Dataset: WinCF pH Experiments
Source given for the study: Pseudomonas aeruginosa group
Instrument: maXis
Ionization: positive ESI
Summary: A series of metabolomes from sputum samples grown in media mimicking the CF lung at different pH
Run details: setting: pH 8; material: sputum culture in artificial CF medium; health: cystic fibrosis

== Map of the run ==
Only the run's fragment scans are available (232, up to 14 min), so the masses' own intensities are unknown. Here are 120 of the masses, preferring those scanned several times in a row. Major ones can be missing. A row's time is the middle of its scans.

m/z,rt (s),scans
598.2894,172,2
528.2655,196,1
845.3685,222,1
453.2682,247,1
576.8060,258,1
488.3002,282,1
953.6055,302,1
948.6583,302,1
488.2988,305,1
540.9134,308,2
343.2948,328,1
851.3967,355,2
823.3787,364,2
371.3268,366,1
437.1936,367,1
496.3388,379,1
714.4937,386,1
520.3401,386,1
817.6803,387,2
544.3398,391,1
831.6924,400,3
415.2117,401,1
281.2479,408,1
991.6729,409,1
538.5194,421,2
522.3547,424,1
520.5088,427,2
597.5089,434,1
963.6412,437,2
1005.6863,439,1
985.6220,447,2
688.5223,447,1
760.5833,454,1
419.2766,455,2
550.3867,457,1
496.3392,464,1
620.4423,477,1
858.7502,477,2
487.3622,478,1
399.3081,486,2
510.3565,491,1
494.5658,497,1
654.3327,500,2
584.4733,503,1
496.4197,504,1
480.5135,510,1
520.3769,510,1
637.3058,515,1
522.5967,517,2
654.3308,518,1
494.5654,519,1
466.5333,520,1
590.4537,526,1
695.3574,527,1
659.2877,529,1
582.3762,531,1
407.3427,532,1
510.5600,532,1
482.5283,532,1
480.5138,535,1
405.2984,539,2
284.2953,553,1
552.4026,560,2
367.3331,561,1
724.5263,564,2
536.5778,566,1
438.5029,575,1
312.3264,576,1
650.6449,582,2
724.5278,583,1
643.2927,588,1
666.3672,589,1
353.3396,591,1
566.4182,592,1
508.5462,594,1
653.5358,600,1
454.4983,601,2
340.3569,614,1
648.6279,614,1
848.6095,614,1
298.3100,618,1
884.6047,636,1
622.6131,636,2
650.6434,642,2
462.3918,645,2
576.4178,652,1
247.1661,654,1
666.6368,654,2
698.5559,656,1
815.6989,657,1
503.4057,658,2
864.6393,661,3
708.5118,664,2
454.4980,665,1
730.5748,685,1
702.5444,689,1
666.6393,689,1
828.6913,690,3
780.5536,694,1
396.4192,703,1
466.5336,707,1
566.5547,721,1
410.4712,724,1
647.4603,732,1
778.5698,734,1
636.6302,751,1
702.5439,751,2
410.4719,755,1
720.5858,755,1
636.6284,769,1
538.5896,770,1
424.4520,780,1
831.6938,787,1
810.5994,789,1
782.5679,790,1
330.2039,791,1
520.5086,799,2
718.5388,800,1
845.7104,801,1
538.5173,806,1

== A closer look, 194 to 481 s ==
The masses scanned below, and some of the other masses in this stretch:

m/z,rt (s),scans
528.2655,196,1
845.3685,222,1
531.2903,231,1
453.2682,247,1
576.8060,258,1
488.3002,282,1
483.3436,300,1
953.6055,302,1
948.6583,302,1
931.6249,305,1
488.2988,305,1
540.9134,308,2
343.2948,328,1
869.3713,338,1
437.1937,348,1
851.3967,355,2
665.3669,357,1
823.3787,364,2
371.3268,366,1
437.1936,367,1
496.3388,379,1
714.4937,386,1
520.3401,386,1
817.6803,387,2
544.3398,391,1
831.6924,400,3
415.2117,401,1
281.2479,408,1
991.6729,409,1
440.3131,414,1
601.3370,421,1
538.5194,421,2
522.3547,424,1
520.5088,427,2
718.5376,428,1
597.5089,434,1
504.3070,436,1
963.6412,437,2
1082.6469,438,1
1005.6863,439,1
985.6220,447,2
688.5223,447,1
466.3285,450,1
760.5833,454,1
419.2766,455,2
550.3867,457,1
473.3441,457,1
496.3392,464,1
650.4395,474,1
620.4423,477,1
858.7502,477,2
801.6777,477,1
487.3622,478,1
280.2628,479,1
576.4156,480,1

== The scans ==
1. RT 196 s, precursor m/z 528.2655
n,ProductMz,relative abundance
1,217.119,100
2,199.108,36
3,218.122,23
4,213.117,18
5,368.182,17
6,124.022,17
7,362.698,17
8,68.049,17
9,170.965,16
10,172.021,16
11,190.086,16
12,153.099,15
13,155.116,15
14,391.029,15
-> By mass alone: 68.049 C4H6N+. Formula: undetermined. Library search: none.

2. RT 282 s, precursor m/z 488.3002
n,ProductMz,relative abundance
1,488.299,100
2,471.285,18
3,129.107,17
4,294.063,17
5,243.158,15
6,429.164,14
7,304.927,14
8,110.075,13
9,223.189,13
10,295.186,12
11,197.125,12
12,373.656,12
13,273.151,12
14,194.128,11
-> Best ion formula, uncertain: C26H43NNaO6+. A better scan would help confirm this. Much of the strong signal is not assigned to this ion.

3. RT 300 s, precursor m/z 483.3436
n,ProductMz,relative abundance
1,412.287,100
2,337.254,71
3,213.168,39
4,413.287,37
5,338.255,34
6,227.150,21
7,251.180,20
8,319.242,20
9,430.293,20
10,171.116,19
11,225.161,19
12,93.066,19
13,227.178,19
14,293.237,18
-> [M+NH4]+ of C26H43NO6, probably glycocholic acid, CC(CCC(=O)NCC(=O)O)C1CCC2C3C(O)CC4CC(O)CCC4(C)C3CC(O)C12C. (p = 0.77). Likely class: Steroids and steroid derivatives.
Peak formulas, by exact mass:
  430.293 = C26H40NO4+ (loss of 2 H2O + NH3)
  412.287 = C26H38NO3+
  337.254 = C24H33O+
  319.242 = C24H31+
  251.180 = C19H23+
  227.178 = C17H23+
  225.161 = C12H21N2O2+
  171.116 = C13H15+
  93.066 = C2H9N2O2+
Candidates for C26H43NO6 [M+NH4]+, with the chance of each:
  glycocholic acid, CC(CCC(=O)NCC(=O)O)C1CCC2C3C(O)CC4CC(O)CCC4(C)C3CC(O)C12C (0.77)
  other (0.23)

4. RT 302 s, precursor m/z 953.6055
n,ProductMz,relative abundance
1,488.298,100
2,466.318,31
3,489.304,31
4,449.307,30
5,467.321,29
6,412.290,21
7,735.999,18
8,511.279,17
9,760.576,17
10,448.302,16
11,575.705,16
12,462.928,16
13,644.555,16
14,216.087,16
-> Elutes with scan 3, and together they fit one molecule, C26H43NO6, as [M+NH4]+ there and [2M+Na]+ here. The ion is then C52H86N2NaO12+.
Peak formulas, by exact mass:
  644.555 = C39H75NNaO4+
  412.290 = C19H42NO8+
  216.087 = C9H14NO5+

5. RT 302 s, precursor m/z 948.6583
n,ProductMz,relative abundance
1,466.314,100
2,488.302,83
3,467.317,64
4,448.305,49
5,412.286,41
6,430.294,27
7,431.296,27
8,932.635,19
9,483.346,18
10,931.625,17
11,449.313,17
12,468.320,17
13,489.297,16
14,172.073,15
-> Appears at about the same time as scan 3, and the two masses fit one molecule, C26H43NO6, as [M+NH4]+ there and [2M+NH4]+ here. The ion is then C52H90N3O12+.
Peak formulas, by exact mass:
  932.635 = C52H88N2O12+•
  931.625 = C52H87N2O12+ (loss of NH3)
  483.346 = C31H47O4+
  467.317 = C30H43O4+
  448.305 = C26H42NO5+
  431.296 = C30H39O2+
  430.294 = C26H40NO4+
  412.286 = C26H38NO3+

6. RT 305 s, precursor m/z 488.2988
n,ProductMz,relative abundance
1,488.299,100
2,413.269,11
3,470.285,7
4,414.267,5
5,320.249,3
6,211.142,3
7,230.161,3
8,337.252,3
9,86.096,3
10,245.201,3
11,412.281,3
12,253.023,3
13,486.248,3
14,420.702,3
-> Appears at about the same time as scan 3, and together they fit one molecule, C26H43NO6, as [M+NH4]+ there and [M+Na]+ here. [M+Na]+ of C26H43NO6; probably glycocholic acid, CC(CCC(=O)NCC(=O)O)C1CCC2C3C(O)CC4CC(O)CCC4(C)C3CC(O)C12C or a near isomer.

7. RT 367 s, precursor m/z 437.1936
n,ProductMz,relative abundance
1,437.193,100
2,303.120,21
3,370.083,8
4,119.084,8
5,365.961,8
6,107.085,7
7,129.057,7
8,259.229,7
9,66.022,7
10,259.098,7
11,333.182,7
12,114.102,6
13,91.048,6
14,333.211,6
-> Best ion formula, uncertain: C24H30NaO6+.

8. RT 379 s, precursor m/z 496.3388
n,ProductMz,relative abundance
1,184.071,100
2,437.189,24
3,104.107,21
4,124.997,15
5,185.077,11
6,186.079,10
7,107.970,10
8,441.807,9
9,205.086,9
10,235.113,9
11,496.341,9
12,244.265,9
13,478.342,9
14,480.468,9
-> Ion formula C24H51NO7P+; adduct and structure open. A better scan would help confirm this.

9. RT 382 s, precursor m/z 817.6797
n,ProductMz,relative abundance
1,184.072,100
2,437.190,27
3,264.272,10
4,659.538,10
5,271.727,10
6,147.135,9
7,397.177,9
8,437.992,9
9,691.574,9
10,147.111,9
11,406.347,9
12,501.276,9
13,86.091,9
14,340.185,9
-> Likely the lipid PC O-38:2 (C46H90NO7P, [M+NH4]+). (p = 0.70).
Peak formulas, by exact mass:
  659.538 = C38H76O6P+ (loss of C8H18N2O)
  406.347 = C29H44N+

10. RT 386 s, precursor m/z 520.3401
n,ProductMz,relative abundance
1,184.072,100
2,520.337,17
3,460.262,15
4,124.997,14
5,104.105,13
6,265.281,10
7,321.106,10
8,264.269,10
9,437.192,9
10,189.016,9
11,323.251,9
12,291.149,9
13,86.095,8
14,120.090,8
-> Tentatively the lipid LPC 18:2 (C26H50NO7P, [M+H]+). (p = 0.57).
Peak formulas, by exact mass:
  520.337 = precursor
  189.016 = C3H10O7P+

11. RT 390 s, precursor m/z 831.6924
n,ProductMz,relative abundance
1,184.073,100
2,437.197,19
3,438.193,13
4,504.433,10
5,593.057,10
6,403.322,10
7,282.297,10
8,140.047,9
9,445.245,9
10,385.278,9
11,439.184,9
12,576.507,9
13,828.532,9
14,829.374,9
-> Best ion formula, uncertain: C47H96N2O7P+.
Peak formulas, by exact mass:
  140.047 = C3H11NO3P+

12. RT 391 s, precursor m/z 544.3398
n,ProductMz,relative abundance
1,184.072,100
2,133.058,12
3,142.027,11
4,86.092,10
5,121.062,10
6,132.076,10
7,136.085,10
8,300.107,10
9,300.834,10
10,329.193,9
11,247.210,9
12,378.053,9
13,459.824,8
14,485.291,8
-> Tentatively the lipid LPC 20:4 (C28H50NO7P, [M+H]+). (p = 0.57)

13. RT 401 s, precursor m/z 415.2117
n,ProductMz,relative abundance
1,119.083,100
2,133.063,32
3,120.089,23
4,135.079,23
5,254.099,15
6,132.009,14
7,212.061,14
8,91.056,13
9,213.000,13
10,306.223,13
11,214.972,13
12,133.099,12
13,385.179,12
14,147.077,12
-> Ion formula C24H31O6+; adduct and structure open. A better scan would help confirm this. Much of the strong signal is not assigned to this ion.

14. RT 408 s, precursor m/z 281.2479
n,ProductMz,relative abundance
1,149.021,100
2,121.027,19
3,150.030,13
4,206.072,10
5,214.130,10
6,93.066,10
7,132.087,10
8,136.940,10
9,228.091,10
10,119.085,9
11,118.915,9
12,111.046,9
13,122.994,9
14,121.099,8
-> Best ion formula, uncertain: C18H33O2+. Much of the strong signal is not assigned to this ion.

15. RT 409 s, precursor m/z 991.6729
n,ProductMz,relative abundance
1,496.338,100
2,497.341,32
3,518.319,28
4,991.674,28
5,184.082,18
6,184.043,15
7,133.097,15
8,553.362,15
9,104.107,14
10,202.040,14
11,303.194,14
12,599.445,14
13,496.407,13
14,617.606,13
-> The ion at 496.338 would be the monomer if this is a proton-bound dimer. By mass alone: 133.097 C5H13N2O2+, 104.107 C5H14NO+. Formula: undetermined. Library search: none.

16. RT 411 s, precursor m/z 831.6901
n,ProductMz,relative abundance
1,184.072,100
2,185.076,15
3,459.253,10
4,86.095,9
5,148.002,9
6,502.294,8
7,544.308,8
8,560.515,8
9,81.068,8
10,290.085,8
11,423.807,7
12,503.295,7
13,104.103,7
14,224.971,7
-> Best ion formula, uncertain: C47H96N2O7P+.
Peak formulas, by exact mass:
  560.515 = C33H71NO3P+

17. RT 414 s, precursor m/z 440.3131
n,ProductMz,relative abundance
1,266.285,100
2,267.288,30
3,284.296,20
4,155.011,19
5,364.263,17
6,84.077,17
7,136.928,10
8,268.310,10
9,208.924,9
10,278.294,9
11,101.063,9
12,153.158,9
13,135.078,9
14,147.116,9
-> Best ion formula, uncertain: C21H47NO6P+. (p = 0.66).
Peak formulas, by exact mass:
  284.296 = C18H38NO+ (loss of C3H9O5P)
  266.285 = C18H36N+
  147.116 = C11H15+

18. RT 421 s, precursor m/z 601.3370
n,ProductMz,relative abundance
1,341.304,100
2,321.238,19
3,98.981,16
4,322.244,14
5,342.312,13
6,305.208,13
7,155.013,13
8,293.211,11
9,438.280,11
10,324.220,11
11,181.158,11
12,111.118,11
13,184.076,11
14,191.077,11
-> Tentatively the lipid LPI 18:0 (C27H53O12P, [M+H]+). A better scan would help confirm this. (p = 0.53).
Peak formulas, by exact mass:
  341.304 = C21H41O3+
  293.211 = C18H29O3+
  181.158 = C12H21O+
  111.118 = C8H15+

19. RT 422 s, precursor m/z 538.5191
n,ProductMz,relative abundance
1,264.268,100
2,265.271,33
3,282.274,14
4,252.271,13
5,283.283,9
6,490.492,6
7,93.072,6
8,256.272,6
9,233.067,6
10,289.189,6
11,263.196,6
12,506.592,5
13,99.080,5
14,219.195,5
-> Tentatively the lipid Cer 34:1;O2 (C34H67NO3, [M+H]+). (p = 0.56).
Peak formulas, by exact mass:
  219.195 = C12H27O3+
  99.080 = C6H11O+

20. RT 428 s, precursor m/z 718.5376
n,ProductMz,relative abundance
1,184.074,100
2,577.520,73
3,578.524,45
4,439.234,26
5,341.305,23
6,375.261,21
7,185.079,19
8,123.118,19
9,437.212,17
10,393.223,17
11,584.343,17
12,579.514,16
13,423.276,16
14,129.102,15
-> Ion formula C39H77NO8P+; adduct and structure open.

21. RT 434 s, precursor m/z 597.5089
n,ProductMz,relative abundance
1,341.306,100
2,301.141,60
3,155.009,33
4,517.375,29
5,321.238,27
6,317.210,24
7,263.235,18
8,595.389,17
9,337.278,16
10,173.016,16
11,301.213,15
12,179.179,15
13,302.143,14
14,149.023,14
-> Best ion formula, uncertain: C36H69O6+.

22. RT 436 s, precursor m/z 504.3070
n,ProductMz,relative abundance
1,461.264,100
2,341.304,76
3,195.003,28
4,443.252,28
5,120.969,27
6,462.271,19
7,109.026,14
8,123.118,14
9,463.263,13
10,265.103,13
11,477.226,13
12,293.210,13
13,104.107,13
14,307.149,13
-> Likely the lipid LPE 18:0 (C23H48NO7P, [M+Na]+). (p = 0.80).
Peak formulas, by exact mass:
  461.264 = C21H43NaO7P+ (loss of C2H5N)
  443.252 = C21H41NaO6P+ (loss of C2H7NO)
  341.304 = C21H41O3+ (loss of C2H7NNaO4P)
  293.210 = C16H30NaO3+
  195.003 = C3H9NaO6P+
  120.969 = C2H2O4P+
  109.026 = C4H6NaO2+
  104.107 = C5H14NO+

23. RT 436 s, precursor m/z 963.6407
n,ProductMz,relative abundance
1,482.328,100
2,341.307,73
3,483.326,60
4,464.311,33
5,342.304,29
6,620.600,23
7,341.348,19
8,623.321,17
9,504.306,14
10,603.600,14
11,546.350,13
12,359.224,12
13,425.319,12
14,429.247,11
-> Elutes with scan 22, and the two masses fit one molecule, C23H48NO7P, as [M+Na]+ there and [2M+H]+ here. So this ion is probably C46H97N2O14P2+.
Peak formulas, by exact mass:
  504.306 = C25H47NO7P+
  464.311 = C23H47NO6P+

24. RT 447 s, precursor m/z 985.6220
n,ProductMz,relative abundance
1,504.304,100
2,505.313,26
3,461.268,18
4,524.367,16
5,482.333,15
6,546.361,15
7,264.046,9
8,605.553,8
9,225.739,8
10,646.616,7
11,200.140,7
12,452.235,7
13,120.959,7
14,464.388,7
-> Best ion formula, uncertain: C46H96N2NaO14P2+. A better scan would help confirm this. (p = 0.77)

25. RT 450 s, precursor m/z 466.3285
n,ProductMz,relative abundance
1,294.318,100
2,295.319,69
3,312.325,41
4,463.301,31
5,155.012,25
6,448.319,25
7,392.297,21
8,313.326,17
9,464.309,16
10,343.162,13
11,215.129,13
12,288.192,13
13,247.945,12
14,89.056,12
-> Ion formula C23H49NO6P+; adduct and structure open. A better scan would help confirm this.

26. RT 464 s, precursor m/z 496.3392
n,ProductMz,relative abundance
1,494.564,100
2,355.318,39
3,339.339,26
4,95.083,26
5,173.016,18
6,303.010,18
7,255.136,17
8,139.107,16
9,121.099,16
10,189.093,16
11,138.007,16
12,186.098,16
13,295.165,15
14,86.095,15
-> Best ion formula, uncertain: C24H51NO7P+.

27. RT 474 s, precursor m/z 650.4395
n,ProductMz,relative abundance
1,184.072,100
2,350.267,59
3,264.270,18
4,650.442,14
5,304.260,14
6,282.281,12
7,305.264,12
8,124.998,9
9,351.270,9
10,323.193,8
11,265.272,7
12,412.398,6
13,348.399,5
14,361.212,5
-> Likely the lipid PC 25:1;O (C33H64NO9P, [M+H]+). (p = 0.74).
Peak formulas, by exact mass:
  650.442 = precursor
  361.212 = C18H34O5P+
  350.267 = C21H36NO3+

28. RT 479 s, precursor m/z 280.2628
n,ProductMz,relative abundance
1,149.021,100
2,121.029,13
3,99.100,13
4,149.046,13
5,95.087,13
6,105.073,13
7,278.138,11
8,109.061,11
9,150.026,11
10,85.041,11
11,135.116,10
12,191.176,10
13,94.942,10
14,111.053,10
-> Best ion formula, uncertain: C18H34NO+. Much of the strong signal is not assigned to this ion.

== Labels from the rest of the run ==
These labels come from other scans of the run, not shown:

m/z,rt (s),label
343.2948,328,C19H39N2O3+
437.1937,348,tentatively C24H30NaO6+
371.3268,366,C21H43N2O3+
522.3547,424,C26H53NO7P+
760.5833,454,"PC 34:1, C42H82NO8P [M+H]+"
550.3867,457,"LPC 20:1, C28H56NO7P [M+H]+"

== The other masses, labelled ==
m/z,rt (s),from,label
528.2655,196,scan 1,unlabelled
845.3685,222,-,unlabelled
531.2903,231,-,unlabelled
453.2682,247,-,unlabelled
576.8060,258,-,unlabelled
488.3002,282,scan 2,tentatively C26H43NNaO6+ (the spectrum may be mixed)
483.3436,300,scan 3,"likely glycocholic acid, C26H43NO6 [M+NH4]+"
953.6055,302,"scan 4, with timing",probably [2M+Na]+ of the molecule that gives 483.3436 (likely glycocholic acid)
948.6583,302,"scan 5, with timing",probably [2M+NH4]+ of the molecule that gives 483.3436 (likely glycocholic acid)
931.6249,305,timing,probably [2M+H]+ of the molecule that gives 483.3436 (likely glycocholic acid)
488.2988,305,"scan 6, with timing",probably [M+Na]+ of the molecule that gives 483.3436 (likely glycocholic acid)
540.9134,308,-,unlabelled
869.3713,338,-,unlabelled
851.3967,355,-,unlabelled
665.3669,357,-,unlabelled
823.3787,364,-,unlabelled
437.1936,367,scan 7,tentatively C24H30NaO6+
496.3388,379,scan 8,probably C24H51NO7P+
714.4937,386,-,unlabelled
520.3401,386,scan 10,"tentatively LPC 18:2, C26H50NO7P [M+H]+"
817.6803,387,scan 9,"likely PC O-38:2, C46H90NO7P [M+NH4]+"
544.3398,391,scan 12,"tentatively LPC 20:4, C28H50NO7P [M+H]+"
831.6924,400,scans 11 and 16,tentatively C47H96N2O7P+
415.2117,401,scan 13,probably C24H31O6+ (the spectrum may be mixed)
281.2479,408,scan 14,tentatively C18H33O2+ (the spectrum may be mixed)
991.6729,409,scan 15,unlabelled
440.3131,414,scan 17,tentatively C21H47NO6P+
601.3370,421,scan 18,"tentatively LPI 18:0, C27H53O12P [M+H]+"
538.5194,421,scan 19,"tentatively Cer 34:1;O2, C34H67NO3 [M+H]+"
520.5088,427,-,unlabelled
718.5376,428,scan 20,probably C39H77NO8P+
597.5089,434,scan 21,tentatively C36H69O6+
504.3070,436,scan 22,"likely LPE 18:0, C23H48NO7P [M+Na]+"
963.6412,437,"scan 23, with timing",probably [2M+H]+ of the molecule that gives 504.3070 (likely LPE 18:0)
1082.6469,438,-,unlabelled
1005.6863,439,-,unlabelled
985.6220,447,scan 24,tentatively C46H96N2NaO14P2+
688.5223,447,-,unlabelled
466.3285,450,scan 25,probably C23H49NO6P+
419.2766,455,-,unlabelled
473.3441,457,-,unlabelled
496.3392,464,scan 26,tentatively C24H51NO7P+
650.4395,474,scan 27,"likely PC 25:1;O, C33H64NO9P [M+H]+"
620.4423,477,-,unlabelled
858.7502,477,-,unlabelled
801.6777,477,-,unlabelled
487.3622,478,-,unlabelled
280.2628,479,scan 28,tentatively C18H34NO+ (the spectrum may be mixed)
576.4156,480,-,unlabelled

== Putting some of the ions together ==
- At 300 s, 5 masses probably come from one molecule, likely glycocholic acid (C26H43NO6): 483.3436 [M+NH4]+, 488.2988 [M+Na]+, 931.6249 [2M+H]+, 953.6055 [2M+Na]+ and 948.6583 [2M+NH4]+.
- At 436 s, 2 masses probably come from one molecule, likely LPE 18:0 (C23H48NO7P): 504.3070 [M+Na]+ and 963.6412 [2M+H]+.